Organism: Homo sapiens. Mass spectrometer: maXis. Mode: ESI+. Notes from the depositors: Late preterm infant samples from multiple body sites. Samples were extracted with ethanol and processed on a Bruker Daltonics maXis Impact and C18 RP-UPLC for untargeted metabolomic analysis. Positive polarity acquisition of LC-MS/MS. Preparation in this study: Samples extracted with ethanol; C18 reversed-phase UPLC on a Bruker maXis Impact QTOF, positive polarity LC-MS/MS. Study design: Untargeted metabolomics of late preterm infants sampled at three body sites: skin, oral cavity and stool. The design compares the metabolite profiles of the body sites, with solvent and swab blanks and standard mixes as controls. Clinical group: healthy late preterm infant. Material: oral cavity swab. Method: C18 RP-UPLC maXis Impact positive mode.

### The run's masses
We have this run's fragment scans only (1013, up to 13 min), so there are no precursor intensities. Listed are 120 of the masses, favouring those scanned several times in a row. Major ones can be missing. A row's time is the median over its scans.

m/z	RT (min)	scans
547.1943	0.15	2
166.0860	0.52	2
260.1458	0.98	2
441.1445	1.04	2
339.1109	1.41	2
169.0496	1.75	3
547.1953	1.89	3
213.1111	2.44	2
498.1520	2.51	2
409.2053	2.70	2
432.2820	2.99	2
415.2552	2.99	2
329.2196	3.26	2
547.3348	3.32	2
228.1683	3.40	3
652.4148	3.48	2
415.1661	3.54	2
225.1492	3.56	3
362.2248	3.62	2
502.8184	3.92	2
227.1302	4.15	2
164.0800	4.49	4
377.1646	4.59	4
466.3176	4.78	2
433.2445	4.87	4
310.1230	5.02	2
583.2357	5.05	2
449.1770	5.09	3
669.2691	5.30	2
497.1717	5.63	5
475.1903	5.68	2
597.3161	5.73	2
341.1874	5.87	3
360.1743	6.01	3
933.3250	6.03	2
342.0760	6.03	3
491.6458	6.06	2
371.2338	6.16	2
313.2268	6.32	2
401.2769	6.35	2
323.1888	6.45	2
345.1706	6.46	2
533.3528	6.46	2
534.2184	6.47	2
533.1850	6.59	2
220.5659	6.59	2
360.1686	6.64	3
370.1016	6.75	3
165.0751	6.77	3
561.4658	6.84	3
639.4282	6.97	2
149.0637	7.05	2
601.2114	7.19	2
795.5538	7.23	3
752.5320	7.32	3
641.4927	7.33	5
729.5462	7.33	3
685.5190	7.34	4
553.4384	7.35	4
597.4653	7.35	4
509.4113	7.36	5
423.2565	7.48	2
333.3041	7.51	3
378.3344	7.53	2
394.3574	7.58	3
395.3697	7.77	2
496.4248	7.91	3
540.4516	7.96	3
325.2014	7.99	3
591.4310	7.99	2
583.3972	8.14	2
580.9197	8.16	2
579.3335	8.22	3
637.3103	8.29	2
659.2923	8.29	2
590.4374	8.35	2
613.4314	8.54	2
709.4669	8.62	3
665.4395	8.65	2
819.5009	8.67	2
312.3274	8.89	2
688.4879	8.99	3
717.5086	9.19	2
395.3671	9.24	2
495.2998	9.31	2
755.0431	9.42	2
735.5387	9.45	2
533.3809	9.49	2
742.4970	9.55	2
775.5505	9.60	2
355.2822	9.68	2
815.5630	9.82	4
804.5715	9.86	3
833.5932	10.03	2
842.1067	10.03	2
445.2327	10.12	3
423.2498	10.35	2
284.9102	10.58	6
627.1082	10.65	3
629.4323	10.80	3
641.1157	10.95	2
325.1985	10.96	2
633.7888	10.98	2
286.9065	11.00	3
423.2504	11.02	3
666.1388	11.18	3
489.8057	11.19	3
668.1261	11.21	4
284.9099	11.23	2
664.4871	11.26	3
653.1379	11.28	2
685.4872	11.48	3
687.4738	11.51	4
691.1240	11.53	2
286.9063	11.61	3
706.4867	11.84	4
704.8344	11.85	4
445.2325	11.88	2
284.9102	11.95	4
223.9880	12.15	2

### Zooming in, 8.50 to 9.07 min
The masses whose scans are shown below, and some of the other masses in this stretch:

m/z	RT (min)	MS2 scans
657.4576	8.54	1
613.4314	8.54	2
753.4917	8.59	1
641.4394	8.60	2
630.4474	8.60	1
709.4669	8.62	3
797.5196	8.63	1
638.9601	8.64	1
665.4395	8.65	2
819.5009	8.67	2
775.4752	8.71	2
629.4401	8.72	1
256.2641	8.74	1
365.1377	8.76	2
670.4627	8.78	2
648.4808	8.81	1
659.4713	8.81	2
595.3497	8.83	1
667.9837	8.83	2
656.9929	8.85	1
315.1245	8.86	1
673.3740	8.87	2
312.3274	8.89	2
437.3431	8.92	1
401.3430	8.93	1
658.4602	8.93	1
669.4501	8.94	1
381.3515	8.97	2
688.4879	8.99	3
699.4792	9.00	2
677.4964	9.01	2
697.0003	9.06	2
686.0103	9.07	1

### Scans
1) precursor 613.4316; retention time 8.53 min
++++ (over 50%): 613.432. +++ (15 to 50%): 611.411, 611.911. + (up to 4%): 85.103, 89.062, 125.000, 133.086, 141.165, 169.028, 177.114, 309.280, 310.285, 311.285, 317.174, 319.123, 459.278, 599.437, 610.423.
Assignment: Best ion formula, uncertain: C32H62NaO9+. This ion alone may not settle the call.

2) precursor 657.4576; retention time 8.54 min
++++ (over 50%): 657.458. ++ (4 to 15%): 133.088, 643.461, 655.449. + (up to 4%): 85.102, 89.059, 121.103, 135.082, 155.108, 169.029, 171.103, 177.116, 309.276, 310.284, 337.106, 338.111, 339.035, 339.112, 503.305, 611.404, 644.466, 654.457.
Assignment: Best ion formula, uncertain: C34H66NaO10+. A better scan would help confirm this.

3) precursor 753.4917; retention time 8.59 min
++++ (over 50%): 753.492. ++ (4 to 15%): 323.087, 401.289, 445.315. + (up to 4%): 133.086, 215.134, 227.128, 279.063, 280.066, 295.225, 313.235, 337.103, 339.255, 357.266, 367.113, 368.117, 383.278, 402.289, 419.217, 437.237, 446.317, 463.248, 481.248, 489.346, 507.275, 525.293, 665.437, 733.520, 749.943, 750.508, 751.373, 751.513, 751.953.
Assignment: Candidate ion formulas, none certain: C45H69O9+, score 0.10.

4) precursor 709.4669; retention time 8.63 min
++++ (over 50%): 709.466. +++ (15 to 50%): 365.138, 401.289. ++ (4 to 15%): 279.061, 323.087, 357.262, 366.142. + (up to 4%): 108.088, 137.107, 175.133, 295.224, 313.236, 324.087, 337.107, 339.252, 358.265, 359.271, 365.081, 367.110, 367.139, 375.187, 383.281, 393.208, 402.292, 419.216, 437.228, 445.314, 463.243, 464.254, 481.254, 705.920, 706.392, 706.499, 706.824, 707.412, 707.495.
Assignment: Candidate ion formulas, none certain: C36H70O11P+, score 0.12.

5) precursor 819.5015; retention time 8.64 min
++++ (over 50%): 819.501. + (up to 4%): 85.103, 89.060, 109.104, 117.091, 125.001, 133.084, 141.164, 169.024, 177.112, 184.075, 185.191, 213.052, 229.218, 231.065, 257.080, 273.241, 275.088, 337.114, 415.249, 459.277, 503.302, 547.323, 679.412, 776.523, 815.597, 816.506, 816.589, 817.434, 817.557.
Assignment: By mass alone: 141.164 C10H21+, 89.060 C4H9O2+, 85.103 C6H13+.

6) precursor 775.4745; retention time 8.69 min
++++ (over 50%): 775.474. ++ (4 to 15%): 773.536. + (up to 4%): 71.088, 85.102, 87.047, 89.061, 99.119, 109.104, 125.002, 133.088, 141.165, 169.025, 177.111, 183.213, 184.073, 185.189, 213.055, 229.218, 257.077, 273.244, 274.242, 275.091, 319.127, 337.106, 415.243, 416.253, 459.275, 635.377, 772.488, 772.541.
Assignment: By mass alone: 141.165 C10H21+, 99.119 C7H15+, 89.061 C4H9O2+, 85.102 C6H13+.

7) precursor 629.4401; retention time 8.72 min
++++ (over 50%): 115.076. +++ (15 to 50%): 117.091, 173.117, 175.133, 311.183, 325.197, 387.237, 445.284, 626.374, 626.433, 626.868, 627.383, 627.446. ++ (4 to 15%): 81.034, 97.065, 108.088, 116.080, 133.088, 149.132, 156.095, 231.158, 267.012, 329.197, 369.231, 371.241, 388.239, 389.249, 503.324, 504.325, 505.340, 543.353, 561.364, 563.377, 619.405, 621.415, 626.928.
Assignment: Best ion formula, uncertain: C36H62NaO7+. A better scan would help confirm this.
Assigned peaks:
  m/z 369.231 C20H33O6+
  m/z 231.158 C12H23O4+
  m/z 175.133 C9H19O3+
  m/z 173.117 C9H17O3+
  m/z 117.091 C6H13O2+
  m/z 115.076 C6H11O2+
  m/z 97.065 C6H9O+
  m/z 81.034 C5H5O+

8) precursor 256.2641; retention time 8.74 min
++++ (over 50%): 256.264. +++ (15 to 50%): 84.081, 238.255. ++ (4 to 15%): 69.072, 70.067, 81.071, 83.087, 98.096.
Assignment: Likely formula C16H33NO ([M+H]+, ion C16H34NO+).
Assigned peaks:
  m/z 256.264 precursor
  m/z 238.255 C16H32N+ (H2O lost)
  m/z 98.096 C6H12N+
  m/z 84.081 C5H10N+
  m/z 83.087 C6H11+
  m/z 81.071 C6H9+
  m/z 70.067 C4H8N+

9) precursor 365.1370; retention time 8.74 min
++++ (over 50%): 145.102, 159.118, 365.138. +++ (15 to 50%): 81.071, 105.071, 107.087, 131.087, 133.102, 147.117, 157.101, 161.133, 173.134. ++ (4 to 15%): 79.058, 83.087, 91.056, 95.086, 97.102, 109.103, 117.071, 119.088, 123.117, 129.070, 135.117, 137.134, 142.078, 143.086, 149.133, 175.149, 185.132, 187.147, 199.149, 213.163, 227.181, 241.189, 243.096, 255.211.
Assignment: Best ion formula, uncertain: C22H21O5+.
Assigned peaks:
  m/z 365.138 precursor
  m/z 185.132 C14H17+
  m/z 159.118 C12H15+
  m/z 157.101 C12H13+
  m/z 147.117 C11H15+
  m/z 145.102 C11H13+
  m/z 143.086 C11H11+
  m/z 135.117 C10H15+
  m/z 133.102 C10H13+
  m/z 131.087 C10H11+
  m/z 129.070 C10H9+
  m/z 117.071 C9H9+
  m/z 109.103 C8H13+
  m/z 107.087 C8H11+
  m/z 105.071 C8H9+
  m/z 97.102 C7H13+
  m/z 95.086 C7H11+
  m/z 91.056 C7H7+
  m/z 83.087 C6H11+
  m/z 81.071 C6H9+

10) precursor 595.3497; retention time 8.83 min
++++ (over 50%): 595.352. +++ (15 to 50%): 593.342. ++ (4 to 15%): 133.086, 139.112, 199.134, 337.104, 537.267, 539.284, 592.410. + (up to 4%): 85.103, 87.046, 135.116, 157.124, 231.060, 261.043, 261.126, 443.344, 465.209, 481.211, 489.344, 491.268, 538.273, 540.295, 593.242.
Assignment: Losses from the precursor: C4H8 to 539.284. By mass alone: 87.046 C4H7O2+, 85.103 C6H13+.

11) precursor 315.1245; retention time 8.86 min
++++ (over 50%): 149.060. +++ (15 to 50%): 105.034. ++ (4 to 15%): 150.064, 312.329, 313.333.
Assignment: Likely Diethylene glycol dibenzoate, O=C(OCCOCCOC(=O)c1ccccc1)c1ccccc1 or a close isomer (C18H18O5, [M+H]+).
Assigned peaks:
  m/z 149.060 C9H9O2+
  m/z 105.034 C7H5O+
Structure candidates for C18H18O5 [M+H]+, most likely first:
  Diethylene glycol dibenzoate, O=C(OCCOCCOC(=O)c1ccccc1)c1ccccc1 0.44
  something else 0.56

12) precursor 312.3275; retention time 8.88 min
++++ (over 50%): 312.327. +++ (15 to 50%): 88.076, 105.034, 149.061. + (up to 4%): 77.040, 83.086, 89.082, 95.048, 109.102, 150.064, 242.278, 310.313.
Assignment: Composition C20H42NO+; not identified further. A better scan would help confirm this.

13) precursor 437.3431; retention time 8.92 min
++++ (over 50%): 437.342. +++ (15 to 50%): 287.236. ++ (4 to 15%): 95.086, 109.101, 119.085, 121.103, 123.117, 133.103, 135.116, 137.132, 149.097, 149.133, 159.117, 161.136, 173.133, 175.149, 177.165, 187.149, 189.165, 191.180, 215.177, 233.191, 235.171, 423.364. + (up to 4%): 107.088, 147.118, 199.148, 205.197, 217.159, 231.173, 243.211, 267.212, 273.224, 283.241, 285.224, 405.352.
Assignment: Likely formula C30H44O2 ([M+H]+, ion C30H45O2+). A better scan would help confirm this.
Assigned peaks:
  m/z 437.342 precursor
  m/z 287.236 C20H31O+
  m/z 285.224 C20H29O+
  m/z 283.241 C21H31+
  m/z 273.224 C19H29O+
  m/z 267.212 C20H27+
  m/z 243.211 C18H27+
  m/z 235.171 C15H23O2+
  m/z 233.191 C16H25O+
  m/z 231.173 C16H23O+
  m/z 217.159 C15H21O+
  m/z 205.197 C15H25+
  m/z 199.148 C15H19+
  m/z 191.180 C14H23+
  m/z 189.165 C14H21+
  m/z 187.149 C14H19+
  m/z 177.165 C13H21+
  m/z 175.149 C13H19+
  m/z 173.133 C13H17+
  m/z 159.117 C12H15+
  m/z 149.133 C11H17+
  m/z 149.097 C10H13O+
  m/z 147.118 C11H15+
  m/z 137.132 C10H17+
  m/z 135.116 C10H15+
  m/z 133.103 C10H13+
  m/z 123.117 C9H15+
  m/z 121.103 C9H13+
  m/z 119.085 C9H11+
  m/z 109.101 C8H13+
  m/z 95.086 C7H11+
Structure candidates for C30H44O2 [M+H]+, most likely first:
  CC1CCC2(C)CCC3(C)C(=CC(=O)C4C5(C)C=CC(=O)C(C)(C)C5CCC43C)C2C1C (in silico) 0.10
  CC1(C)CCC2(C)CCC3(C)C(=CC(=O)C4C5(C)C=CC(=O)C(C)(C)C5CCC43C)C2C1 (in silico) 0.09
  something else 0.81

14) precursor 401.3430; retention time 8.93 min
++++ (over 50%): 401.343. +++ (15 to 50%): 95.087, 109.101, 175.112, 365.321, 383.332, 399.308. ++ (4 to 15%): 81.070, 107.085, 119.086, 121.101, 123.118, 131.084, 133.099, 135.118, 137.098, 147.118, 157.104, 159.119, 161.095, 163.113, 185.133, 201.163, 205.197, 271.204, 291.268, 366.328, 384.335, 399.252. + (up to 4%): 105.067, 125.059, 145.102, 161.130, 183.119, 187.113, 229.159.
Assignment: Likely formula C27H44O2 ([M+H]+, ion C27H45O2+). A better scan would help confirm this.
Assigned peaks:
  m/z 401.343 precursor
  m/z 383.332 C27H43O+ (H2O lost)
  m/z 365.321 C27H41+ (2 H2O lost)
  m/z 291.268 C20H35O+
  m/z 271.204 C19H27O+
  m/z 229.159 C16H21O+
  m/z 205.197 C15H25+
  m/z 201.163 C15H21+
  m/z 187.113 C13H15O+
  m/z 185.133 C14H17+
  m/z 183.119 C14H15+
  m/z 175.112 C12H15O+
  m/z 163.113 C11H15O+
  m/z 161.095 C11H13O+
  m/z 159.119 C12H15+
  m/z 147.118 C11H15+
  m/z 145.102 C11H13+
  m/z 137.098 C9H13O+
  m/z 135.118 C10H15+
  m/z 131.084 C10H11+
  m/z 125.059 C7H9O2+
  m/z 123.118 C9H15+
  m/z 121.101 C9H13+
  m/z 119.086 C9H11+
  m/z 109.101 C8H13+
  m/z 107.085 C8H11+
  m/z 95.087 C7H11+
  m/z 81.070 C6H9+

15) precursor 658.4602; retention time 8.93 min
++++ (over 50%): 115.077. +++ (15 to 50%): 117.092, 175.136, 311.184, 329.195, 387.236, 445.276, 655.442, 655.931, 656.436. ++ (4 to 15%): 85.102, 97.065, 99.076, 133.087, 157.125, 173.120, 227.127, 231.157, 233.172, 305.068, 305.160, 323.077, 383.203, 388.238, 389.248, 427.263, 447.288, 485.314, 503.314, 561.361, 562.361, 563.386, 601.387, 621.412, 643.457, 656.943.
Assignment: By mass alone: 85.102 C6H13+.

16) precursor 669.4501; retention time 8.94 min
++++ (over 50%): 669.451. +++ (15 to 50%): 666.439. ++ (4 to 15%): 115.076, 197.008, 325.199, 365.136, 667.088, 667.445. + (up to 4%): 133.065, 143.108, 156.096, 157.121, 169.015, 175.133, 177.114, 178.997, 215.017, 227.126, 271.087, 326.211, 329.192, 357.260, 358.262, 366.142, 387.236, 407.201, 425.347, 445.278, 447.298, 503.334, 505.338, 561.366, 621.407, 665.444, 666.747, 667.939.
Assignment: Best ion formula, uncertain: C35H67NaO8P+. This ion alone may not settle the call.

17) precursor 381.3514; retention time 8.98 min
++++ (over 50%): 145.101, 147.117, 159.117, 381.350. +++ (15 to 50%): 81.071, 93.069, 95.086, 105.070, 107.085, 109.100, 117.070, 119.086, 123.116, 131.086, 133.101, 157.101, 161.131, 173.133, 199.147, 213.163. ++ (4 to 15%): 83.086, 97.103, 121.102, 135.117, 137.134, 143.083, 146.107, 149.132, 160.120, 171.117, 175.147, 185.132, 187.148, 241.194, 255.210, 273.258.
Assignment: Composition C28H45+; not identified further. Likely class: Steroids and steroid derivatives.
Assigned peaks:
  m/z 381.350 precursor
  m/z 273.258 C20H33+
  m/z 255.210 C19H27+
  m/z 241.194 C18H25+
  m/z 213.163 C16H21+
  m/z 199.147 C15H19+
  m/z 187.148 C14H19+
  m/z 185.132 C14H17+
  m/z 175.147 C13H19+
  m/z 173.133 C13H17+
  m/z 171.117 C13H15+
  m/z 161.131 C12H17+
  m/z 159.117 C12H15+
  m/z 157.101 C12H13+
  m/z 149.132 C11H17+
  m/z 147.117 C11H15+
  m/z 145.101 C11H13+
  m/z 137.134 C10H17+
  m/z 135.117 C10H15+
  m/z 133.101 C10H13+
  m/z 131.086 C10H11+
  m/z 123.116 C9H15+
  m/z 121.102 C9H13+
  m/z 119.086 C9H11+
  m/z 117.070 C9H9+
  m/z 109.100 C8H13+
  m/z 107.085 C8H11+
  m/z 105.070 C8H9+
  m/z 97.103 C7H13+
  m/z 95.086 C7H11+
  m/z 93.069 C7H9+
  m/z 83.086 C6H11+
  m/z 81.071 C6H9+

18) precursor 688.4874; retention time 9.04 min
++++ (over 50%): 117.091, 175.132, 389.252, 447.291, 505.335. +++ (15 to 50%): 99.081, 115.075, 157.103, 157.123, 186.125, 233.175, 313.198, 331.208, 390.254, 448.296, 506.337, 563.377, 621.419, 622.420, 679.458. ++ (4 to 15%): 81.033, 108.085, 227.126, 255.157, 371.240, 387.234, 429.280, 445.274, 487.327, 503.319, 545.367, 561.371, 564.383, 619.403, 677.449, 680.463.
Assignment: Candidate ion formulas, none certain: C37H71NO8P+, score 0.09.

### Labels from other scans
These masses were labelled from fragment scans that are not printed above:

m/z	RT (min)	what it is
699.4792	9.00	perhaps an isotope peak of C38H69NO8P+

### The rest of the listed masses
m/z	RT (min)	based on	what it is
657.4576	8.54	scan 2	tentatively C34H66NaO10+
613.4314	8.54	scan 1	tentatively C32H62NaO9+
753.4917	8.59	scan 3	unassigned
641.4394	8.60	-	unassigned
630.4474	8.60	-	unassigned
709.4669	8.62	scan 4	unassigned
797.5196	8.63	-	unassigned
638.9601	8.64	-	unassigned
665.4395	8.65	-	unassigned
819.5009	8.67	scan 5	unassigned
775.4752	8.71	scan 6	unassigned
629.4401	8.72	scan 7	tentatively C36H62NaO7+
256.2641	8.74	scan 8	probably C16H33NO [M+H]+
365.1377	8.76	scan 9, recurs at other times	tentatively C22H21O5+ (perhaps background, or a peak's tail)
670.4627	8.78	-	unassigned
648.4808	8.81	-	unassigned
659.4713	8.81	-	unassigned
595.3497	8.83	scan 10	unassigned
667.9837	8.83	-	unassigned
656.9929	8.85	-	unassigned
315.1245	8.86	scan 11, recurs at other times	likely Diethylene glycol dibenzoate or an isomer, C18H18O5 [M+H]+, usually a lab contaminant (perhaps background, or a peak's tail)
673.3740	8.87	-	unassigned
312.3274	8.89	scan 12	probably C20H42NO+
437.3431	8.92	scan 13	probably C30H44O2 [M+H]+
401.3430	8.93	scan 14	probably C27H44O2 [M+H]+
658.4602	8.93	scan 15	unassigned
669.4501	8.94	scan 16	tentatively C35H67NaO8P+
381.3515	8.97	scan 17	C28H45+
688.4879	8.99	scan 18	unassigned
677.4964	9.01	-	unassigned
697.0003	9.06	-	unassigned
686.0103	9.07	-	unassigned